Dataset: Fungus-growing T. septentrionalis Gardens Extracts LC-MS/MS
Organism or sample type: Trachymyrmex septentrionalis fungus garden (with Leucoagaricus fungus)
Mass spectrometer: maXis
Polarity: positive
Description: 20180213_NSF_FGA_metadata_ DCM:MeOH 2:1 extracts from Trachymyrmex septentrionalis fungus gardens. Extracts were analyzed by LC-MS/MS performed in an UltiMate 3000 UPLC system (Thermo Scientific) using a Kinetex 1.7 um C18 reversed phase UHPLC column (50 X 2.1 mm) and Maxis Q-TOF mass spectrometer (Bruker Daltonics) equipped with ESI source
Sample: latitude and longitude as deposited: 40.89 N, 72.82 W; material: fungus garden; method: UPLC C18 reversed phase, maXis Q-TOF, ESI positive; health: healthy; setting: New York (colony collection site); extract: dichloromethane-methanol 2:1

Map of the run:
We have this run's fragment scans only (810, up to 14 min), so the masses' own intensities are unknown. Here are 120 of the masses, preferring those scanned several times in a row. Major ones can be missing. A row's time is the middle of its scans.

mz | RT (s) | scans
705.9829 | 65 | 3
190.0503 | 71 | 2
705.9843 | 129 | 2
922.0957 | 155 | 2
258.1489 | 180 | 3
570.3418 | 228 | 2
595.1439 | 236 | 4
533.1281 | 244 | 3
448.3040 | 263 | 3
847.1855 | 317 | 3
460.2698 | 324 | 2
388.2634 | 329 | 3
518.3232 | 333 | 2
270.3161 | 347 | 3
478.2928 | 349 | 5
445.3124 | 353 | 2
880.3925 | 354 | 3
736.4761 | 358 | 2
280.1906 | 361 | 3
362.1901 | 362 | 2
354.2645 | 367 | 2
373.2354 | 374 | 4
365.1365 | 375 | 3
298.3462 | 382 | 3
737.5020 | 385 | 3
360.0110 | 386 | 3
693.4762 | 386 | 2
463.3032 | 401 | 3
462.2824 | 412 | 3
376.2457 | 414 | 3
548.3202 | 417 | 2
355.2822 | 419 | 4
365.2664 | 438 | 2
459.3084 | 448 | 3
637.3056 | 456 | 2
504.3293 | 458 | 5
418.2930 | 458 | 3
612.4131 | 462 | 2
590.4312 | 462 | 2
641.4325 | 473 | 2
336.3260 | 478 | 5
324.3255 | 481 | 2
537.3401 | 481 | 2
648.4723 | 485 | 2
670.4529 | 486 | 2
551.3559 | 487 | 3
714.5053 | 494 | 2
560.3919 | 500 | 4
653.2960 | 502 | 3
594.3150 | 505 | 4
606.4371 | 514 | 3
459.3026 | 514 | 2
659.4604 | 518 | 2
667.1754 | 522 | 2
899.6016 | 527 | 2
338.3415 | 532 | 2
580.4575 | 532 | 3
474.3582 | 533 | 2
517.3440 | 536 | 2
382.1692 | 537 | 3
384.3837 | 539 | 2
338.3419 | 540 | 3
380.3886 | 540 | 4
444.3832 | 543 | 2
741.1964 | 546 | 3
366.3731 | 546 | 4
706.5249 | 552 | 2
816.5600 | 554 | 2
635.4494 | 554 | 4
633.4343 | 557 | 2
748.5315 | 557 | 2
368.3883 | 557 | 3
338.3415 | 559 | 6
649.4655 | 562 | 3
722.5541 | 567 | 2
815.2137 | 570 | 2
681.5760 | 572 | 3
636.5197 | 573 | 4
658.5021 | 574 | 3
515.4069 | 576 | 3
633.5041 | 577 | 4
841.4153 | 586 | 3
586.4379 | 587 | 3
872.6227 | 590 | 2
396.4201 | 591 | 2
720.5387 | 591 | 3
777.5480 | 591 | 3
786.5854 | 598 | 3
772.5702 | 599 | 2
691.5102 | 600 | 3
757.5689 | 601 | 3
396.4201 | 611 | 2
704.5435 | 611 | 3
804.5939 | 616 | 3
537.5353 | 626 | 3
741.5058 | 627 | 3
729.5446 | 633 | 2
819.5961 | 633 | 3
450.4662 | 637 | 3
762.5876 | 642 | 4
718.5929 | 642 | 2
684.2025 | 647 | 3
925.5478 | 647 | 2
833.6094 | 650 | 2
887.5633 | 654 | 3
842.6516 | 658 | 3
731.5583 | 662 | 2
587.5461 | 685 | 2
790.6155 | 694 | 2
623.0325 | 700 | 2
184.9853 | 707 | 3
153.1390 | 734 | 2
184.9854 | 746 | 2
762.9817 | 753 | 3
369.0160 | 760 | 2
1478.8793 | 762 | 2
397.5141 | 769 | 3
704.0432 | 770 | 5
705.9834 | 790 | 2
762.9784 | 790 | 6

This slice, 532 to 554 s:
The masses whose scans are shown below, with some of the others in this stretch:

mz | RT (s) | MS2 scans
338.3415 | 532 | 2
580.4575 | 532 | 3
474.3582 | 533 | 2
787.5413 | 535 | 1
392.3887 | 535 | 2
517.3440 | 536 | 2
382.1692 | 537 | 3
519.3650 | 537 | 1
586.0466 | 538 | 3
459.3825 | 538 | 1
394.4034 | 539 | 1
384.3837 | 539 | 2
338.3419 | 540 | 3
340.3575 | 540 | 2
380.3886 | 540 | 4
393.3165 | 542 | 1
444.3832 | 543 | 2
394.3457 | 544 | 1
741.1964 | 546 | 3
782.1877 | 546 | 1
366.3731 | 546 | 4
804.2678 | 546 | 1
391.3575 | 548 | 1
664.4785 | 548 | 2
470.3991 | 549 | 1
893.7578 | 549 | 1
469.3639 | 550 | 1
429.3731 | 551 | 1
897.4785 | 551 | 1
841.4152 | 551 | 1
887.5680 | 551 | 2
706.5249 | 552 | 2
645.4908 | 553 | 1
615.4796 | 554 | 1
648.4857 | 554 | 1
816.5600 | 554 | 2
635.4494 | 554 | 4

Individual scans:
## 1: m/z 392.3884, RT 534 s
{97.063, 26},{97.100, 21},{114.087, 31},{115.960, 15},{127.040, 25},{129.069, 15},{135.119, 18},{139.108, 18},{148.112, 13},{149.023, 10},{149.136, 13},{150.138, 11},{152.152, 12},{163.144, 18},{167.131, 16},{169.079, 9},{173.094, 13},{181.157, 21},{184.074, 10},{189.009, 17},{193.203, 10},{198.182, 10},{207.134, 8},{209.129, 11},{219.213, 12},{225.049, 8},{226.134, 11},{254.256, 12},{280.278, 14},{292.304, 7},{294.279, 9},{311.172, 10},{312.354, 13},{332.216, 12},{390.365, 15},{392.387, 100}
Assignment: Low-mass fragments fit 163.144 C7H19N2O2+, 148.112 C10H14N+.

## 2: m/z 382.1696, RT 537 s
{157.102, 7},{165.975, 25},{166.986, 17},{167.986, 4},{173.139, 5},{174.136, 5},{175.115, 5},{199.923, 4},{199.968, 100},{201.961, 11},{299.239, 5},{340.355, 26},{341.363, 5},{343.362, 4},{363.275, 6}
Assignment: Low-mass fragments fit 173.139 C7H17N4O+, 157.102 C12H13+.

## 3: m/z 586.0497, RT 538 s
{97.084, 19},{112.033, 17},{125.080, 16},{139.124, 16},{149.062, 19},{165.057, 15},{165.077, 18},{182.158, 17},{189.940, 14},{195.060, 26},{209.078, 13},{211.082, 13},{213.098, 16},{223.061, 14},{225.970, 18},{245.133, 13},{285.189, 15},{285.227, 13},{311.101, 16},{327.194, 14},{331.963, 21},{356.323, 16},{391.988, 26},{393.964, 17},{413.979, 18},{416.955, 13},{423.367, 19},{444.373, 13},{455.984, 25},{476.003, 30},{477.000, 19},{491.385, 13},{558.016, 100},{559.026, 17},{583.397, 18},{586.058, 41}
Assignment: Mass differences fit C2H4 to 558.016. Low-mass fragments fit 139.124 C8H15N2+.

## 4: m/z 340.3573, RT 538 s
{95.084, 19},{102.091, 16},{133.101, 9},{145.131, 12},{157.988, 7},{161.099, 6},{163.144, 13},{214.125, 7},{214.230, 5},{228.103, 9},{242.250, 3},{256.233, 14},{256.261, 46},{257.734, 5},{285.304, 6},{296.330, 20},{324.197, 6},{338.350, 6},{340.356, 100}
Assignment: The ion is C22H46NO+. This scan alone may not settle the call.

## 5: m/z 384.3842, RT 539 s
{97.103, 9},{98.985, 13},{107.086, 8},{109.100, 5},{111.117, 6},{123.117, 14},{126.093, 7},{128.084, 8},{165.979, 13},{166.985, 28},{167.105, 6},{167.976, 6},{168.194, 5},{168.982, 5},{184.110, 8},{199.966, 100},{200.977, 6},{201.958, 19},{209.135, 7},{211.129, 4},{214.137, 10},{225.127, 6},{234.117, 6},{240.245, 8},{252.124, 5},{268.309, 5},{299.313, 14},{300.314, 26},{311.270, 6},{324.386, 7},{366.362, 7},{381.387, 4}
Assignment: Tentative composition C24H50NO2+. This scan alone may not settle the call. Some main peaks are unassigned, so the spectrum may be mixed.

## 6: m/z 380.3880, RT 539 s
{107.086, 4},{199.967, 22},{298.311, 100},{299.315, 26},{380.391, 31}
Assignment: Likely formula C25H49NO ([M+H]+, ion C25H50NO+). This scan alone may not settle the call.
Ranked candidates for C25H49NO [M+H]+:
- 0.09 CCCCCCCCCCCCCCCCCCC(=O)NC1CCCCC1 (in silico)
- 0.05 CCCCCCCCCCCCCCCCCC(=O)N(C)C1CCCCC1 (in silico)
- 0.86 other
Peak formulas, by exact mass:
- 380.391 C25H50NO+ (precursor)
- 298.311 C19H40NO+ loss of C6H10
- 107.086 C8H11+

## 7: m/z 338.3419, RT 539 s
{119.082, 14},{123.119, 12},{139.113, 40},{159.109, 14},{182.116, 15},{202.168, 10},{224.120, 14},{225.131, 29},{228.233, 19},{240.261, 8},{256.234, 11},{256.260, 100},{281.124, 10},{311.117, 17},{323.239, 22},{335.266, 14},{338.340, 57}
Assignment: Tentative composition C22H44NO+. This scan alone may not settle the call. Some main peaks are unassigned, so the spectrum may be mixed.

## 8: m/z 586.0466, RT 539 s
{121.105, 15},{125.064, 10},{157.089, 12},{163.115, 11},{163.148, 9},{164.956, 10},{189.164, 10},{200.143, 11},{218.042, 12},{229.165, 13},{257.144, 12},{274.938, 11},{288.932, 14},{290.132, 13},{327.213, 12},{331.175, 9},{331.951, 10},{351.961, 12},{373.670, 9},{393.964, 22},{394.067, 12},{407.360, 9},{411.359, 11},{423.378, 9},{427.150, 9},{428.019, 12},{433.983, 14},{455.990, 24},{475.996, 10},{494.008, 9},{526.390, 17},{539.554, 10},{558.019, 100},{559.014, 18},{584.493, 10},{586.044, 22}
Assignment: Mass differences fit C2H4 to 558.019. Low-mass fragments fit 163.148 C12H19+.

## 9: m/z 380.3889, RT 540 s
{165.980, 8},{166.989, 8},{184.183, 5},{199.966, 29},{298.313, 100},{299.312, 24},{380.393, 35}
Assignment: Likely formula C25H49NO ([M+H]+, ion C25H50NO+).
Peak formulas, by exact mass:
- 380.393 C25H50NO+ (precursor)
- 298.313 C19H40NO+ loss of C6H10

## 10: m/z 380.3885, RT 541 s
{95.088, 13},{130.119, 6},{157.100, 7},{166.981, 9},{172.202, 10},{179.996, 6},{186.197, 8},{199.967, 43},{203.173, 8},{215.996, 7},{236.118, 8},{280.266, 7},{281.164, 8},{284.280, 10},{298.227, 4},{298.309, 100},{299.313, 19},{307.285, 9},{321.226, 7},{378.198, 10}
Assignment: Likely formula C25H49NO ([M+H]+, ion C25H50NO+).
Ranked candidates for C25H49NO [M+H]+:
- 0.13 CCCCCCCCCCCCCCCCCCC(=O)NC1CCCCC1 (in silico)
- 0.06 CCCCCCCCCCCCCCCCCC(=O)N(C)C1CCCCC1 (in silico)
- 0.81 other
Peak formulas, by exact mass:
- 298.309 C19H40NO+ loss of C6H10
- 280.266 C18H34NO+ loss of C7H16

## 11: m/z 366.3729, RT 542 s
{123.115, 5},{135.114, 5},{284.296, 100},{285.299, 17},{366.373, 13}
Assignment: Tentative composition C24H48NO+. This scan alone may not settle the call.
Peak formulas, by exact mass:
- 366.373 C24H48NO+ (precursor)
- 284.296 C18H38NO+ loss of C6H10

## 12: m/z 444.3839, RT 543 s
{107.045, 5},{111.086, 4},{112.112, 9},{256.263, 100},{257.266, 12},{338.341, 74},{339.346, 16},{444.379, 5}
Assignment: Ranked ion formulas (unconfirmed): C29H50NO2+, score 0.82. The first would be C29H49NO2 as [M+H]+. Under C29H50NO2+: fragments: 338.341 C22H44NO+, 256.263 C16H34NO+, 112.112 C7H14N+.

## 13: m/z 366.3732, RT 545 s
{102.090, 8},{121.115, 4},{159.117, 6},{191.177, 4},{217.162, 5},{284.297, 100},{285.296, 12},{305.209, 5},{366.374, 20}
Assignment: Tentative composition C24H48NO+. This scan alone may not settle the call.
Peak formulas, by exact mass:
- 366.374 C24H48NO+ (precursor)
- 284.297 C18H38NO+ loss of C6H10

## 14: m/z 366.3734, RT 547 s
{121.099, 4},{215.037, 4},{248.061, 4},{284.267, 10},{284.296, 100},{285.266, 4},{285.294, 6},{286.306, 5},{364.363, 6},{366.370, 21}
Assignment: [M+H]+ of C24H47NO; probably N-cyclohexyloctadecanamide, CCCCCCCCCCCCCCCCCC(=O)NC1CCCCC1 or a near isomer. This scan alone may not settle the call.
Peak formulas, by exact mass:
- 366.370 C24H48NO+ (precursor)
- 284.296 C18H38NO+ loss of C6H10

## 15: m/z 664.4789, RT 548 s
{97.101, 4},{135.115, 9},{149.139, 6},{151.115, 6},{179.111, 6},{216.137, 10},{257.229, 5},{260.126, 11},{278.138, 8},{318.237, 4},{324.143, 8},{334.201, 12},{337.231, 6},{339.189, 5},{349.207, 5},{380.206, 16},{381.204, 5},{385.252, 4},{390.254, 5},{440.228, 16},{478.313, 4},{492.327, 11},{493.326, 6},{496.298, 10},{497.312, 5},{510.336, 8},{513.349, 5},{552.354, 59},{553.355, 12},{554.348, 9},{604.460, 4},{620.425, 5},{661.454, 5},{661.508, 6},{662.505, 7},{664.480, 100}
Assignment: Tentative composition C38H66NO8+. This scan alone may not settle the call.
Peak formulas, by exact mass:
- 664.480 C38H66NO8+ (precursor)
- 604.460 C36H62NO6+ loss of C2H4O2
- 552.354 C30H50NO8+ loss of C8H16
- 497.312 C27H45O8+ loss of C11H21N
- 478.313 C27H44NO6+ loss of C11H22O2
- 440.228 C22H34NO8+
- 380.206 C20H30NO6+
- 334.201 C19H28NO4+
- 324.143 C16H22NO6+
- 278.138 C15H20NO4+
- 216.137 C14H18NO+
- 97.101 C7H13+

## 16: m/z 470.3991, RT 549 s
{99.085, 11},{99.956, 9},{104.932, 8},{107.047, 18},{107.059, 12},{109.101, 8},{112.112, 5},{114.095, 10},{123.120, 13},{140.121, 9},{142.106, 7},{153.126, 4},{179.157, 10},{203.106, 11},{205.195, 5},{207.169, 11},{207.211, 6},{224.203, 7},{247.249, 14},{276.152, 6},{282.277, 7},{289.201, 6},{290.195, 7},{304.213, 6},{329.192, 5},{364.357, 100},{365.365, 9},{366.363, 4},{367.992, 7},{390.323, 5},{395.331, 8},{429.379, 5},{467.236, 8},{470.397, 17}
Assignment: The ion is C31H52NO2+. This ion alone may not settle the call.
Peak formulas, by exact mass:
- 470.397 C31H52NO2+ (precursor)
- 395.331 C28H43O+ loss of C3H9NO
- 364.357 C24H46NO+ loss of C7H6O
- 282.277 C18H36NO+ loss of C13H16O
- 207.211 C15H27+
- 205.195 C15H25+
- 203.106 C13H15O2+
- 112.112 C7H14N+
- 109.101 C8H13+

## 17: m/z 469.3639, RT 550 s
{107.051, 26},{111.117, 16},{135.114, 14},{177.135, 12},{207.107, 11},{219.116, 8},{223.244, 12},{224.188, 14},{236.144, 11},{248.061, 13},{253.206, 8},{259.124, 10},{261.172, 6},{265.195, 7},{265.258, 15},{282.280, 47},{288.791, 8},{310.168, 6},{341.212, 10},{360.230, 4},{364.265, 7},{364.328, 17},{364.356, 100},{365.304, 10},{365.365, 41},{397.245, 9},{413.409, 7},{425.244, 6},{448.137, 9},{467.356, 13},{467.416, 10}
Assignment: Low-mass fragments fit 111.117 C8H15+. Ranked ion formulas (unconfirmed): C26H49N2O5+, score 0.15.

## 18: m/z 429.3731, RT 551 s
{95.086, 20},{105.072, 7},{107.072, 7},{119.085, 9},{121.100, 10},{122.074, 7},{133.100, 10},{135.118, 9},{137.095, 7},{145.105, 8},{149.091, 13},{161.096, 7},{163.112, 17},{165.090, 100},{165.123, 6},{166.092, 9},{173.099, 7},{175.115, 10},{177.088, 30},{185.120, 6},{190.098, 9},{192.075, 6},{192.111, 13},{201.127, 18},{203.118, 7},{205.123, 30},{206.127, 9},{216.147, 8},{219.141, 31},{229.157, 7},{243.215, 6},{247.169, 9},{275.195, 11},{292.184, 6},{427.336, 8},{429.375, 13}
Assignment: The ion is C29H49O2+.
Peak formulas, by exact mass:
- 429.375 C29H49O2+ (precursor)
- 247.169 C16H23O2+ loss of C13H26
- 229.157 C16H21O+
- 205.123 C13H17O2+
- 201.127 C14H17O+
- 165.090 C10H13O2+
- 163.112 C11H15O+
- 161.096 C11H13O+
- 135.118 C10H15+
- 119.085 C9H11+
- 95.086 C7H11+

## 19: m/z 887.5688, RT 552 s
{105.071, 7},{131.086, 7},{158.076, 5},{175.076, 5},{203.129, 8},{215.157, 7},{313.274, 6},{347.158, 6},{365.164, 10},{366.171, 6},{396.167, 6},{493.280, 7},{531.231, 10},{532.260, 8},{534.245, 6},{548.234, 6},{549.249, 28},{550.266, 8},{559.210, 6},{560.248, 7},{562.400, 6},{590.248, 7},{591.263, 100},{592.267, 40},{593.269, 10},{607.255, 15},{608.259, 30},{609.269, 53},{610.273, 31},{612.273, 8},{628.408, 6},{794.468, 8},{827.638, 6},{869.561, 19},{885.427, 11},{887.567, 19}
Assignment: Tentative composition C55H75N4O6+. Class: Tetrapyrroles and derivatives.
Ranked candidates for C55H74N4O6 [M+H]+:
- 0.20 Bacteriochlorophyll B, CC=C1c2cc3[nH]c4c(c3C)C(=O)C(C(=O)OC)c4c3nc(cc4[nH]c(cc(n2)C1C)c(C(C)=O)c4C)C(C)C3CCC(=O)OCC=C(C)CCCC(C)CCCC(C)CCCC(C)C
- 0.04 C=Cc1c2[nH]c(c1C)C=C1NC(=C3c4[nH]c(c(C)c4C(=O)C3C(=O)OC)C=c3[nH]c(c(C=O)c3CC)=C2)C(CCC(=O)OCC=C(C)CCCC(C)CCCC(C)CCCC(C)C)C1C
- 0.04 C=Cc1c(=CO)c2cc3nc(c4c5nc(cc6[nH]c(cc1[nH]2)c(C)c6CC)=C(C)C5=C(O)C4C(=O)OC)C(CCC(=O)OCC=C(C)CCCC(C)CCCC(C)CCCC(C)C)C3C
- 0.72 other
Peak formulas, by exact mass:
- 887.567 C55H75N4O6+ (precursor)
- 869.561 C55H73N4O5+ loss of H2O
- 628.408 C39H54N3O4+
- 609.269 C35H37N4O6+
- 608.259 C35H36N4O6+•
- 607.255 C35H35N4O6+
- 591.263 C35H35N4O5+
- 562.400 C35H52N3O3+
- 559.210 C36H31O6+
- 549.249 C33H33N4O4+
- 532.260 C34H34N3O3+
- 531.231 C34H31N2O4+
- 493.280 C28H37N4O4+
- 366.171 C22H24NO4+
- 347.158 C18H23N2O5+
- 313.274 C19H37O3+
- 175.076 C11H11O2+
- 131.086 C10H11+
- 105.071 C8H9+

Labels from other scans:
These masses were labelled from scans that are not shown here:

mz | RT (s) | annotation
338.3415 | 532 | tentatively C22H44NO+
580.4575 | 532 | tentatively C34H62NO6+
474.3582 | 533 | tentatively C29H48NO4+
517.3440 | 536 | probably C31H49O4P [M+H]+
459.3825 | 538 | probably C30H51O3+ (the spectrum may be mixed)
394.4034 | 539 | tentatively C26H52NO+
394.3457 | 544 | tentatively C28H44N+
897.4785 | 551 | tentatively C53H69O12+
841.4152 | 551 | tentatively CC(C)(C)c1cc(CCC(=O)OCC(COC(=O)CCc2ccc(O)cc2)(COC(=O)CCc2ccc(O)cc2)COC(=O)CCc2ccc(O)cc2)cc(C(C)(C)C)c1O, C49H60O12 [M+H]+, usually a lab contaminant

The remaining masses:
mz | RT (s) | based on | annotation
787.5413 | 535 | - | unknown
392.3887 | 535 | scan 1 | unknown
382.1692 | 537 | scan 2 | unknown
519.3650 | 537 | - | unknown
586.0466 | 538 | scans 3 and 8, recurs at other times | unknown (perhaps background, or a peak's tail)
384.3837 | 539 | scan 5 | tentatively C24H50NO2+ (the spectrum may be mixed)
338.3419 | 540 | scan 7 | tentatively C22H44NO+ (the spectrum may be mixed)
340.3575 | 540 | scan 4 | probably C22H46NO+
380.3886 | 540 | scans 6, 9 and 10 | probably C25H49NO [M+H]+
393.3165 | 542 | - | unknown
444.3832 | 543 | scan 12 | unknown
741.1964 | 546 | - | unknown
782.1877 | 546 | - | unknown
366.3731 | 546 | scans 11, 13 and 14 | likely N-cyclohexyloctadecanamide or an isomer, C24H47NO [M+H]+, usually a lab contaminant
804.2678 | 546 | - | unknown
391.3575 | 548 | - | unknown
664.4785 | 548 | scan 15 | tentatively C38H66NO8+
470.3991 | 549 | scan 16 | probably C31H52NO2+
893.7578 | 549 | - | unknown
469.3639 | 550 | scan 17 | unknown
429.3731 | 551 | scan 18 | C29H49O2+
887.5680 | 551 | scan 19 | tentatively C55H75N4O6+
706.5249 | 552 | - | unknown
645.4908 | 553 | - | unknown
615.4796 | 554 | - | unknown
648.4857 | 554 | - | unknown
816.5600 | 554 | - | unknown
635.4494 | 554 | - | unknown